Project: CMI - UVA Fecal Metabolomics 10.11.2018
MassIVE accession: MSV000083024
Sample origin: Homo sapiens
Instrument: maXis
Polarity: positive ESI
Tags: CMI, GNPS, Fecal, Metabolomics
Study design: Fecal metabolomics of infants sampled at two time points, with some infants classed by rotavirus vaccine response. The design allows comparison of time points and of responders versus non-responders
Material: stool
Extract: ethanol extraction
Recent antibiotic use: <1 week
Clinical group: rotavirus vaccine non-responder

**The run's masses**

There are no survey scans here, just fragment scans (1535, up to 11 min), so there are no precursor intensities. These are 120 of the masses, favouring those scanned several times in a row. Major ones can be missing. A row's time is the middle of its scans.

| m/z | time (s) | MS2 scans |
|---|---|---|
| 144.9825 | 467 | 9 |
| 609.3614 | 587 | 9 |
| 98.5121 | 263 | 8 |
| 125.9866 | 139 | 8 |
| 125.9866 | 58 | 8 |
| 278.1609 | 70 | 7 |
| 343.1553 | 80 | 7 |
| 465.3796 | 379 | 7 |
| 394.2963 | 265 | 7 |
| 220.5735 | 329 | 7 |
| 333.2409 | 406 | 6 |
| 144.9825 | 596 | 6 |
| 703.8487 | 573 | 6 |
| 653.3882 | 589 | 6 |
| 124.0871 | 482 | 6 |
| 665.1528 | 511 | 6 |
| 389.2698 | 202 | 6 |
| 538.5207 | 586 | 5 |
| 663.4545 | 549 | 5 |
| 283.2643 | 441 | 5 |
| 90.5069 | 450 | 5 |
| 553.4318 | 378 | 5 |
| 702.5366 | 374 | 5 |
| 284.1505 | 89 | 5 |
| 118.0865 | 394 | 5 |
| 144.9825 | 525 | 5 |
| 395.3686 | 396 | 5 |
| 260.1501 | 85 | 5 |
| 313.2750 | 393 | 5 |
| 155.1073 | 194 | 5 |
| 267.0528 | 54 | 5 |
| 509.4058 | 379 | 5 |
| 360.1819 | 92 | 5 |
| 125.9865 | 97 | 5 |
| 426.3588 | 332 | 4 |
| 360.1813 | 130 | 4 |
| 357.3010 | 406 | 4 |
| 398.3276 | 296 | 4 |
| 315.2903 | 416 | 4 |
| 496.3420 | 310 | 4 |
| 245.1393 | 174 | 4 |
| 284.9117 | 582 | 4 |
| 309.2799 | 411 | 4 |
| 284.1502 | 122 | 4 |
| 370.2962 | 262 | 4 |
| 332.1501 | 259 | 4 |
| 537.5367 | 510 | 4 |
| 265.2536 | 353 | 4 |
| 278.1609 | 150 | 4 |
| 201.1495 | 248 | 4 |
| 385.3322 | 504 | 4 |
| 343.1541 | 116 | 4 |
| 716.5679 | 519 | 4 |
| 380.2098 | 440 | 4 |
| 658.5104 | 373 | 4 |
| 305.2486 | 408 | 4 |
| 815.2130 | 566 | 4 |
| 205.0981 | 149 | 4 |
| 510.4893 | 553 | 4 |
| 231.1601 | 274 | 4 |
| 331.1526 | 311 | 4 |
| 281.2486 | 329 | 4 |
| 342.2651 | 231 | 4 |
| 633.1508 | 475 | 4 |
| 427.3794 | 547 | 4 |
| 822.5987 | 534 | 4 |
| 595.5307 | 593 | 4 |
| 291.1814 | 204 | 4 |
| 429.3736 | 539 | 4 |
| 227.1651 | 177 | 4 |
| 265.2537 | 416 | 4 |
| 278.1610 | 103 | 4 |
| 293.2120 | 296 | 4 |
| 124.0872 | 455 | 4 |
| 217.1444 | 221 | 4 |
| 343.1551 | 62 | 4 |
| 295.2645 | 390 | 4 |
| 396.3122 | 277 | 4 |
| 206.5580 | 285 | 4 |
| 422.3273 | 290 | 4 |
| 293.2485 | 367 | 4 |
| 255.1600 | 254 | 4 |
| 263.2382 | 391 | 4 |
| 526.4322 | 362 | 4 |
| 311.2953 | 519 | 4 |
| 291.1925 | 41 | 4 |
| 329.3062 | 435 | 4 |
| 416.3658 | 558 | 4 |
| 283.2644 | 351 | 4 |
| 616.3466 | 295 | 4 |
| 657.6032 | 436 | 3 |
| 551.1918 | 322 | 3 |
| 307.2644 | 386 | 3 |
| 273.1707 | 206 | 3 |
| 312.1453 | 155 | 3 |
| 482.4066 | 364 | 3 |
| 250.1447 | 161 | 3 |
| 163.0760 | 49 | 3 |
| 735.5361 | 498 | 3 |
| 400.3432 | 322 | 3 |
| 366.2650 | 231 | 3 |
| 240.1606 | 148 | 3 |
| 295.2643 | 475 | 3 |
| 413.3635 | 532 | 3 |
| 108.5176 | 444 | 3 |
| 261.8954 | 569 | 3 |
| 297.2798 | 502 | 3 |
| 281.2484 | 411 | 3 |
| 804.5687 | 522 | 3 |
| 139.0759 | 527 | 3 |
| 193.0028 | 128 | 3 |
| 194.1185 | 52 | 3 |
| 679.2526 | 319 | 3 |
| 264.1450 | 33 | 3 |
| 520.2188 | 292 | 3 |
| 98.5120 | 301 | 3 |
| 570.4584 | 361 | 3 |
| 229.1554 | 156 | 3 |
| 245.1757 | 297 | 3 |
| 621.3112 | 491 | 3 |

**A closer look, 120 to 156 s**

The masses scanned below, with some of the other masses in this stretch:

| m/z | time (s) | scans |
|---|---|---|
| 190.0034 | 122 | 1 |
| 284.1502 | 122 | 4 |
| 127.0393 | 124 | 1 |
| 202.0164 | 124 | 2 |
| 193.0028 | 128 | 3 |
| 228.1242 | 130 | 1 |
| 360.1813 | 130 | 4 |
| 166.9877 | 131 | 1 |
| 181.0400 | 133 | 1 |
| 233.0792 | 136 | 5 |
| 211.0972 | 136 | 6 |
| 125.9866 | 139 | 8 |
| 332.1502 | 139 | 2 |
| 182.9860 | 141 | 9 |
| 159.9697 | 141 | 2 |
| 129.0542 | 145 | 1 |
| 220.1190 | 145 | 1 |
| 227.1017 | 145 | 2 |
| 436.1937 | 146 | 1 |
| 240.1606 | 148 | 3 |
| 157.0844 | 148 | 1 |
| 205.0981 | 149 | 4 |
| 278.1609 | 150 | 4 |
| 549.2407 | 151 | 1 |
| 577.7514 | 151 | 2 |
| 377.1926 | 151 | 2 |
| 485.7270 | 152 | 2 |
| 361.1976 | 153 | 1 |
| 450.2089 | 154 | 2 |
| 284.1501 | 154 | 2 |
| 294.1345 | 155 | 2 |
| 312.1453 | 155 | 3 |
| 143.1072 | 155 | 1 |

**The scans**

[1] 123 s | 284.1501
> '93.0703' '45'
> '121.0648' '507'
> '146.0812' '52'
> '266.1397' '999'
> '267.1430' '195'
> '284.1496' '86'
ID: C14H22NO5+; most likely C14H21NO5 as [M+H]+. No structure assigned. Estimated probability 0.91.
Peak formulas, by exact mass: m/z 93.0703 C7H9+ (loss of C7H13NO5); m/z 121.0648 C8H9O+ (loss of C6H13NO4); m/z 146.0812 C6H12NO3+ (loss of C8H10O2); m/z 266.1397 C14H20NO4+ (loss of H2O); m/z 284.1496 C14H22NO5+ precursor

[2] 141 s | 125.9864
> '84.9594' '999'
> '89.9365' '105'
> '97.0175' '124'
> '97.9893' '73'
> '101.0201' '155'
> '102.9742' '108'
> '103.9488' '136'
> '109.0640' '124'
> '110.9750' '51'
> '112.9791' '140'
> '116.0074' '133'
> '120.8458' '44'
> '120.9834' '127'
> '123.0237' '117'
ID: Likely inorganic or metal-containing ion. Estimated probability 0.65.

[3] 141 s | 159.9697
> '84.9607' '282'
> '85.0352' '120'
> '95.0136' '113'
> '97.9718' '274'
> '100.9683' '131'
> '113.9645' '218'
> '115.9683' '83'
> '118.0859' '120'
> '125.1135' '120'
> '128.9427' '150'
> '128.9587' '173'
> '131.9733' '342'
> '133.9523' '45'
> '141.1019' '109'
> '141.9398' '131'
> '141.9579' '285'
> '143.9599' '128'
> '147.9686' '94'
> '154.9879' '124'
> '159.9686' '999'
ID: Likely inorganic or metal-containing ion. Estimated probability 0.65.

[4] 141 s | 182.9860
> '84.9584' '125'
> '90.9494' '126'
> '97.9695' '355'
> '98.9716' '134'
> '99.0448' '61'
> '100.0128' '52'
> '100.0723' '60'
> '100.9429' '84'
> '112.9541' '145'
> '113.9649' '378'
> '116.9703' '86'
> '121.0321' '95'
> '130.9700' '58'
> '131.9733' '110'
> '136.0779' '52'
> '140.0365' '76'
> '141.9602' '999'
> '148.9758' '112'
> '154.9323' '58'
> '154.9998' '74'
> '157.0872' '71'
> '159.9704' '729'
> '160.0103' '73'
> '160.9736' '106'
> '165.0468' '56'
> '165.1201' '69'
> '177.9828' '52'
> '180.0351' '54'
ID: Likely inorganic or metal-containing ion. Estimated probability 0.65.

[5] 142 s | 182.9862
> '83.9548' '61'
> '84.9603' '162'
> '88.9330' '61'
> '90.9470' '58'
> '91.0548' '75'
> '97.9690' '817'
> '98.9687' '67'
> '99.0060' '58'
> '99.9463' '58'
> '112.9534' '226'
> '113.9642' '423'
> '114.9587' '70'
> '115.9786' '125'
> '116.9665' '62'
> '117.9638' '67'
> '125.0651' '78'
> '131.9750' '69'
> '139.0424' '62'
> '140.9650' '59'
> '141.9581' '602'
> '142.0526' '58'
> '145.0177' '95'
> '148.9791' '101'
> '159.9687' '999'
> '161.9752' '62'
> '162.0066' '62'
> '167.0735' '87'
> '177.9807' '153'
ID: Likely inorganic or metal-containing ion. Estimated probability 0.80.

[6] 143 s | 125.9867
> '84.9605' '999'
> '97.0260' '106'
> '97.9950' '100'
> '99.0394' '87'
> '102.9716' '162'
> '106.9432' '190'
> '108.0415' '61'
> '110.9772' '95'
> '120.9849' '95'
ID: Likely calcium adduct ion: CaC3H4NO2+. Estimated probability 0.65.

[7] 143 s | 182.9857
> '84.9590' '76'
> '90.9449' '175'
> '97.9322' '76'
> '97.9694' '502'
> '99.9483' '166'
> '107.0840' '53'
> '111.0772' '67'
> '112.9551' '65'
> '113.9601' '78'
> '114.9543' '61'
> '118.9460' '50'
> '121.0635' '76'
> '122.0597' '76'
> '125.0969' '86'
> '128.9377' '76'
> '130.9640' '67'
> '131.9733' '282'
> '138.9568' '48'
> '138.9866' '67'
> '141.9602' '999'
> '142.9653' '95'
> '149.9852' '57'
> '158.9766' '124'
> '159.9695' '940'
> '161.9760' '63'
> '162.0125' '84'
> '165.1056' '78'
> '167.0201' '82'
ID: Likely inorganic or metal-containing ion. Estimated probability 0.80.

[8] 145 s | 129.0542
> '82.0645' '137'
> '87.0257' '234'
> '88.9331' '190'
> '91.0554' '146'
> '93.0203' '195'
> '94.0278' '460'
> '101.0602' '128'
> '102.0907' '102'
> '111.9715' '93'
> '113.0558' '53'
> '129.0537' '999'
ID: Losses from the precursor: CO to 101.0602. Low-mass fragments fit 101.0602 C5H9O2+.

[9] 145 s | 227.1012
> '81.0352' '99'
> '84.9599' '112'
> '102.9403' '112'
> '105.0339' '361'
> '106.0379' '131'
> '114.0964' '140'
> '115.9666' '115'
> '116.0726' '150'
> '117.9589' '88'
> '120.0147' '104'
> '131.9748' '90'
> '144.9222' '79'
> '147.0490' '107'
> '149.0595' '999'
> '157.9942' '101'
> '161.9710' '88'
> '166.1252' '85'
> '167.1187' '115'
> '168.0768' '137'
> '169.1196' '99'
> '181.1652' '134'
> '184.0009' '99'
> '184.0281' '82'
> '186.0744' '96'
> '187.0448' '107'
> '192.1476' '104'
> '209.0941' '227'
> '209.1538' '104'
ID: Low-mass fragments fit 168.0768 C7H10N3O2+.

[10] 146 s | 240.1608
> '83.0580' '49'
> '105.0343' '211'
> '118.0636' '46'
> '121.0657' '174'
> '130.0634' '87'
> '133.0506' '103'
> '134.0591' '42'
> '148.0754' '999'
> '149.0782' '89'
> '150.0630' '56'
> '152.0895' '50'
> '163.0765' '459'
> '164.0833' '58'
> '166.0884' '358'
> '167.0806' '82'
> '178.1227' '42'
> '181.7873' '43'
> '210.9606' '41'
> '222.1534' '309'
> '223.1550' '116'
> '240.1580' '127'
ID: Ion formula probably C13H22NO3+. Some main peaks are unassigned, so the spectrum may be mixed.

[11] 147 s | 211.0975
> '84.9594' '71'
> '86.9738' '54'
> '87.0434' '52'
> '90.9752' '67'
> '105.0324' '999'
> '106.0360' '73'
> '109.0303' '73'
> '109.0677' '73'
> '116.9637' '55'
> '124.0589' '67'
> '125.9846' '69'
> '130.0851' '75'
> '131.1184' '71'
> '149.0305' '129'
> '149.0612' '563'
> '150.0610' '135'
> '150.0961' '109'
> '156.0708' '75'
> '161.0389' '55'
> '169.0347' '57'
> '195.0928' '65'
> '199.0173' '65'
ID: The ion is C11H15O4+. A better scan would help confirm this.

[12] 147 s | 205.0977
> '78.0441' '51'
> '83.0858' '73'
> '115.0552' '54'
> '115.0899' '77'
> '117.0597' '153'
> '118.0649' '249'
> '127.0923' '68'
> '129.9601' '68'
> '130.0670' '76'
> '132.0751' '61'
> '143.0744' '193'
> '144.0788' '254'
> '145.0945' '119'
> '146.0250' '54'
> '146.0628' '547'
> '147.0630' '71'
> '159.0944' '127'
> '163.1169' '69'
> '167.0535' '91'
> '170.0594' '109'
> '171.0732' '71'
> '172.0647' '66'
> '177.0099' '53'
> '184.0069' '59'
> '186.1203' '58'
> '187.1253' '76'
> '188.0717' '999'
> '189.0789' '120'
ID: [M+H]+ of C11H12N2O2, probably Tryptophan, NC(Cc1c[nH]c2ccccc12)C(=O)O. Estimated probability 0.85. Class: Indoles and derivatives.
Peak formulas, by exact mass: m/z 115.0552 C9H7+ (loss of C2H6N2O2); m/z 118.0649 C8H8N+ (loss of C3H5NO2); m/z 170.0594 C11H8NO+ (loss of H2O + NH3); m/z 188.0717 C11H10NO2+ (loss of NH3); m/z 189.0789 C11H11NO2+•
Structure candidates for C11H12N2O2 [M+H]+, most likely first: Tryptophan, NC(Cc1c[nH]c2ccccc12)C(=O)O 85%; none of these 15%

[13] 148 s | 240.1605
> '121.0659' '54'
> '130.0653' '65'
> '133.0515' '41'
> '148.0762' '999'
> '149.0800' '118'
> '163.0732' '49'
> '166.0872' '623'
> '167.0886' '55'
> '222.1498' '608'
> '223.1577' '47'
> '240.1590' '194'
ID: Putatively Salbutamol (C13H21NO3, [M+H]+): CC(C)(C)NCC(O)c1ccc(O)c(CO)c1.
Peak formulas, by exact mass: m/z 121.0659 C8H9O+ (loss of C5H13NO2); m/z 130.0653 C9H8N+; m/z 166.0872 C9H12NO2+ (loss of C4H10O); m/z 222.1498 C13H20NO2+ (loss of H2O); m/z 240.1590 C13H22NO3+ precursor

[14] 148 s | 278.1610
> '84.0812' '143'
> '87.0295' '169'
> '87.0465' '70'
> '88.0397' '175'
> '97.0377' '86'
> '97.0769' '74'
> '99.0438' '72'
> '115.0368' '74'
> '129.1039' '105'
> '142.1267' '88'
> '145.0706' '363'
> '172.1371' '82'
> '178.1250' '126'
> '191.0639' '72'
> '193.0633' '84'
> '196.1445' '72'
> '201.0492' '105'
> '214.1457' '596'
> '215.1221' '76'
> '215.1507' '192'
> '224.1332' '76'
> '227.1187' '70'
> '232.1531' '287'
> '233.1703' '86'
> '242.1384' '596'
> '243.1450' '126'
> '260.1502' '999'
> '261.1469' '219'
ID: The ion is C12H24NO6+.

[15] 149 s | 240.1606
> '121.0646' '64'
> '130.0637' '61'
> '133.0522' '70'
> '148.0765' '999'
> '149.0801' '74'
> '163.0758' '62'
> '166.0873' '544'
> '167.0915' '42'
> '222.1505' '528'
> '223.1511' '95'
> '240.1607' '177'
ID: The ion is C13H22NO3+. A better scan would help confirm this.

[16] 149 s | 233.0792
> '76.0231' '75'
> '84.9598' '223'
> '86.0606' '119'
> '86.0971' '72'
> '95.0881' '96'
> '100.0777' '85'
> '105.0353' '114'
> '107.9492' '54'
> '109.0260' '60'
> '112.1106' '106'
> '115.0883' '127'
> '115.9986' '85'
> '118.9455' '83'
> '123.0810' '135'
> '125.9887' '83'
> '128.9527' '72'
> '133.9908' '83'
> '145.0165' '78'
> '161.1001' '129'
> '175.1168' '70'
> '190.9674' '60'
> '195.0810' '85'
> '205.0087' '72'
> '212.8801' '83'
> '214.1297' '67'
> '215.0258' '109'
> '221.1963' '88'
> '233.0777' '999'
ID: Low-mass fragments fit 123.0810 C8H11O+, 86.0971 C5H12N+, 86.0606 C4H8NO+. Possible markers: 86.0971 (leucine or isoleucine immonium).

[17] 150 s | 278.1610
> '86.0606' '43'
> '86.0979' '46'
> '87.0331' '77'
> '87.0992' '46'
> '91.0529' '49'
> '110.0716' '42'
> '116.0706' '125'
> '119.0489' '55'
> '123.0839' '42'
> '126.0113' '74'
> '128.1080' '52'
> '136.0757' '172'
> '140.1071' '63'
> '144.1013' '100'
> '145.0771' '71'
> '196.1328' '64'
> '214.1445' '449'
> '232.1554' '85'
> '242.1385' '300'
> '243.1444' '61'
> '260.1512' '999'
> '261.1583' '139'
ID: C12H24NO6+; most likely C12H23NO6 as [M+H]+. No structure assigned. Estimated probability 0.95.
Peak formulas, by exact mass: m/z 86.0606 C4H8NO+ (loss of C8H16O5); m/z 116.0706 C5H10NO2+ (loss of C7H14O4); m/z 119.0489 C8H7O+; m/z 128.1080 C7H14NO+ (loss of C5H10O5); m/z 136.0757 C8H10NO+; m/z 140.1071 C8H14NO+ (loss of C4H10O5); m/z 144.1013 C7H14NO2+ (loss of C5H10O4); m/z 196.1328 C11H18NO2+; m/z 214.1445 C11H20NO3+ (loss of CH2O2 + H2O); m/z 232.1554 C11H22NO4+ (loss of CH2O2); m/z 242.1385 C12H20NO4+ (loss of 2 H2O)

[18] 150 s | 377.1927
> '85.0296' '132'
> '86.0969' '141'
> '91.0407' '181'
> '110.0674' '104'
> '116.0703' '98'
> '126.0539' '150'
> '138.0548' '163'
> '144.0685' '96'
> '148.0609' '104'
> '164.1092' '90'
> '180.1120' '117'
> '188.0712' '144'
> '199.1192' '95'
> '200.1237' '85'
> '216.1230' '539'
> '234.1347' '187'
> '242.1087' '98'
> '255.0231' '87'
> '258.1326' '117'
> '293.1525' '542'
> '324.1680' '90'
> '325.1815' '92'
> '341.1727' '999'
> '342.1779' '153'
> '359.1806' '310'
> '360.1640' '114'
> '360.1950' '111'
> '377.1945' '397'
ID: Ion formula probably C16H29N2O8+. Estimated probability 0.57.
Peak formulas, by exact mass: m/z 85.0296 C4H5O2+; m/z 86.0969 C5H12N+; m/z 116.0703 C5H10NO2+; m/z 138.0548 C7H8NO2+; m/z 148.0609 C5H10NO4+; m/z 188.0712 C11H10NO2+; m/z 216.1230 C10H18NO4+ (loss of C6H11NO4); m/z 234.1347 C10H20NO5+ (loss of C6H9NO3); m/z 341.1727 C16H25N2O6+ (loss of 2 H2O); m/z 377.1945 C16H29N2O8+ precursor

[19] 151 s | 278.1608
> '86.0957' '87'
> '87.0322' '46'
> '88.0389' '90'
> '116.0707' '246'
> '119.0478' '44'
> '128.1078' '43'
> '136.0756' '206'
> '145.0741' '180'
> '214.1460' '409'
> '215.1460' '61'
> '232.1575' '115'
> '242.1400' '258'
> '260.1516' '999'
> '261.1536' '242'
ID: The ion is C12H24NO6+. A better scan would help confirm this.

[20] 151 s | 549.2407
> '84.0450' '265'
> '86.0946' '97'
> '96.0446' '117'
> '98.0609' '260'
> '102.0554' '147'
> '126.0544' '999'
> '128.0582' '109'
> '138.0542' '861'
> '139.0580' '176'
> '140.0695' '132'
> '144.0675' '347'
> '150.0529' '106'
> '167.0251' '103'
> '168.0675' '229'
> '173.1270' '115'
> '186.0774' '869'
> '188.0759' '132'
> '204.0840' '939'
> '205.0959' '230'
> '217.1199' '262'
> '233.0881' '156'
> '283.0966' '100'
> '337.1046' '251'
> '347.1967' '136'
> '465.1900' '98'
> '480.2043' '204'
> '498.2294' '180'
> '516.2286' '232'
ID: Low-mass fragments fit 102.0554 C4H8NO2+, 96.0446 C5H6NO+, 84.0450 C4H6NO+. Possible markers: 84.0450 (glutamate or glutamine fragment).

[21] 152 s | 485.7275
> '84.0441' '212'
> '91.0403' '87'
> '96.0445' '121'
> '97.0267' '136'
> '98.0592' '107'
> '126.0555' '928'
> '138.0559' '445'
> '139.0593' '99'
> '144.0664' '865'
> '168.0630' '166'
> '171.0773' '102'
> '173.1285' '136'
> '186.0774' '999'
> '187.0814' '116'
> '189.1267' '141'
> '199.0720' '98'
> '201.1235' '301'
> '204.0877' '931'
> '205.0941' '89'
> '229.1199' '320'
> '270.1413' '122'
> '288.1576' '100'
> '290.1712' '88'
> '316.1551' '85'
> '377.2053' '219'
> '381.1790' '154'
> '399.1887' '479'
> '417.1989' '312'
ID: Low-mass fragments fit 171.0773 C7H11N2O3+, 144.0664 C6H10NO3+, 138.0559 C7H8NO2+, 126.0555 C6H8NO2+, 96.0445 C5H6NO+, 84.0441 C4H6NO+. Possible markers: 84.0441 (glutamate or glutamine fragment).

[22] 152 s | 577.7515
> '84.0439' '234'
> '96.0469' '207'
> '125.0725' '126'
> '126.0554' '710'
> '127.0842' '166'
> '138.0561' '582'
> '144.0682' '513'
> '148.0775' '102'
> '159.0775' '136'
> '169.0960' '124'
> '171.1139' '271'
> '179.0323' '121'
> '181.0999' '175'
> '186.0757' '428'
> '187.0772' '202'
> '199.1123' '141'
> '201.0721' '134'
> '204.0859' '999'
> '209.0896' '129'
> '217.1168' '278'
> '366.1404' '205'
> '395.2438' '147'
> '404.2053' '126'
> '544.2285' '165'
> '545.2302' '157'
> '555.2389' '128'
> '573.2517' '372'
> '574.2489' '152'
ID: Low-mass fragments fit 126.0554 C6H8NO2+.

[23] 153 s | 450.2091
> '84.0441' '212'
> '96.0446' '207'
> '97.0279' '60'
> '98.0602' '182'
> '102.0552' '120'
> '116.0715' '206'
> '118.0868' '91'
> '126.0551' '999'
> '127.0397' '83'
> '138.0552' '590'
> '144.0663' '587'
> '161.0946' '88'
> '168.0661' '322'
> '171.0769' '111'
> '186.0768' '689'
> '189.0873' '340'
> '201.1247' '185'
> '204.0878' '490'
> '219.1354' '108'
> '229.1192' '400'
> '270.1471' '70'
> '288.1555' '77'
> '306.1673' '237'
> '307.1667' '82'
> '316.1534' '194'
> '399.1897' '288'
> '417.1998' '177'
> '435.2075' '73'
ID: Low-mass fragments fit 171.0769 C7H11N2O3+, 168.0661 C8H10NO3+, 144.0663 C6H10NO3+, 138.0552 C7H8NO2+, 127.0397 C6H7O3+, 126.0551 C6H8NO2+, 118.0868 C5H12NO2+, 116.0715 C5H10NO2+, 102.0552 C4H8NO2+, 98.0602 C5H8NO+, 96.0446 C5H6NO+, 84.0441 C4H6NO+. Possible markers: 84.0441 (glutamate or glutamine fragment).

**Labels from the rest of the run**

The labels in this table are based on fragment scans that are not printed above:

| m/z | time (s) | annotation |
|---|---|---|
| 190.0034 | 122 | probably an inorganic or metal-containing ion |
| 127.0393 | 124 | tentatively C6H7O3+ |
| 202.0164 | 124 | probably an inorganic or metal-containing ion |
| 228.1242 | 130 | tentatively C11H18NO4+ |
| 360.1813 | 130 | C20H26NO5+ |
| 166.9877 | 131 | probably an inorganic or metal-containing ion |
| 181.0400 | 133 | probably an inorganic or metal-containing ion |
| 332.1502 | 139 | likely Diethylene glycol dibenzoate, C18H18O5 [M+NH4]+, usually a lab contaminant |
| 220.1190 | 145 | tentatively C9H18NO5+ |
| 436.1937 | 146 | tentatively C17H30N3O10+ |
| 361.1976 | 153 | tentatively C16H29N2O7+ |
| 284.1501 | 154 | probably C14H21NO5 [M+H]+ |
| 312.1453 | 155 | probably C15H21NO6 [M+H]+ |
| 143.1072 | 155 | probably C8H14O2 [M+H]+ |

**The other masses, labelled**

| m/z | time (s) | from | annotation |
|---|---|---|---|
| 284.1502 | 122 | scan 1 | probably C14H21NO5 [M+H]+ |
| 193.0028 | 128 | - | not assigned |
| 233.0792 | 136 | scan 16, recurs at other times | not assigned (perhaps background, or a peak's tail) |
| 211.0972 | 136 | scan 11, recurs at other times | probably C11H15O4+ (perhaps background, or a peak's tail) |
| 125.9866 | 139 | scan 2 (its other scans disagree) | probably an inorganic or metal-containing ion |
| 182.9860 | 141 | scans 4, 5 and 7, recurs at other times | probably an inorganic or metal-containing ion (perhaps background, or a peak's tail) |
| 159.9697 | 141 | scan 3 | probably an inorganic or metal-containing ion |
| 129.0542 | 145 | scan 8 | not assigned |
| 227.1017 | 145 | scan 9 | not assigned |
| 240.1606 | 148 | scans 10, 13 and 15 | putatively Salbutamol, C13H21NO3 [M+H]+ |
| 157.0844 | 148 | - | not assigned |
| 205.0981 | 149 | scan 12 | likely Tryptophan, C11H12N2O2 [M+H]+ |
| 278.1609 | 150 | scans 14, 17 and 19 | probably C12H23NO6 [M+H]+ |
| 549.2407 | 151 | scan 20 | not assigned |
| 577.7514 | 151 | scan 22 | not assigned |
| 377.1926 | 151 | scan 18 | tentatively C16H29N2O8+ |
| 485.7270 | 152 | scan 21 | not assigned |
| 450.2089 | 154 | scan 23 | not assigned |
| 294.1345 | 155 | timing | probably [M+H-H2O]+ of the molecule that gives 312.1453 (C15H21NO6) |

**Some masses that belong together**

- At 155 s, 2 masses probably come from one molecule, C15H21NO6: 312.1453 [M+H]+ and 294.1345 [M+H-H2O]+.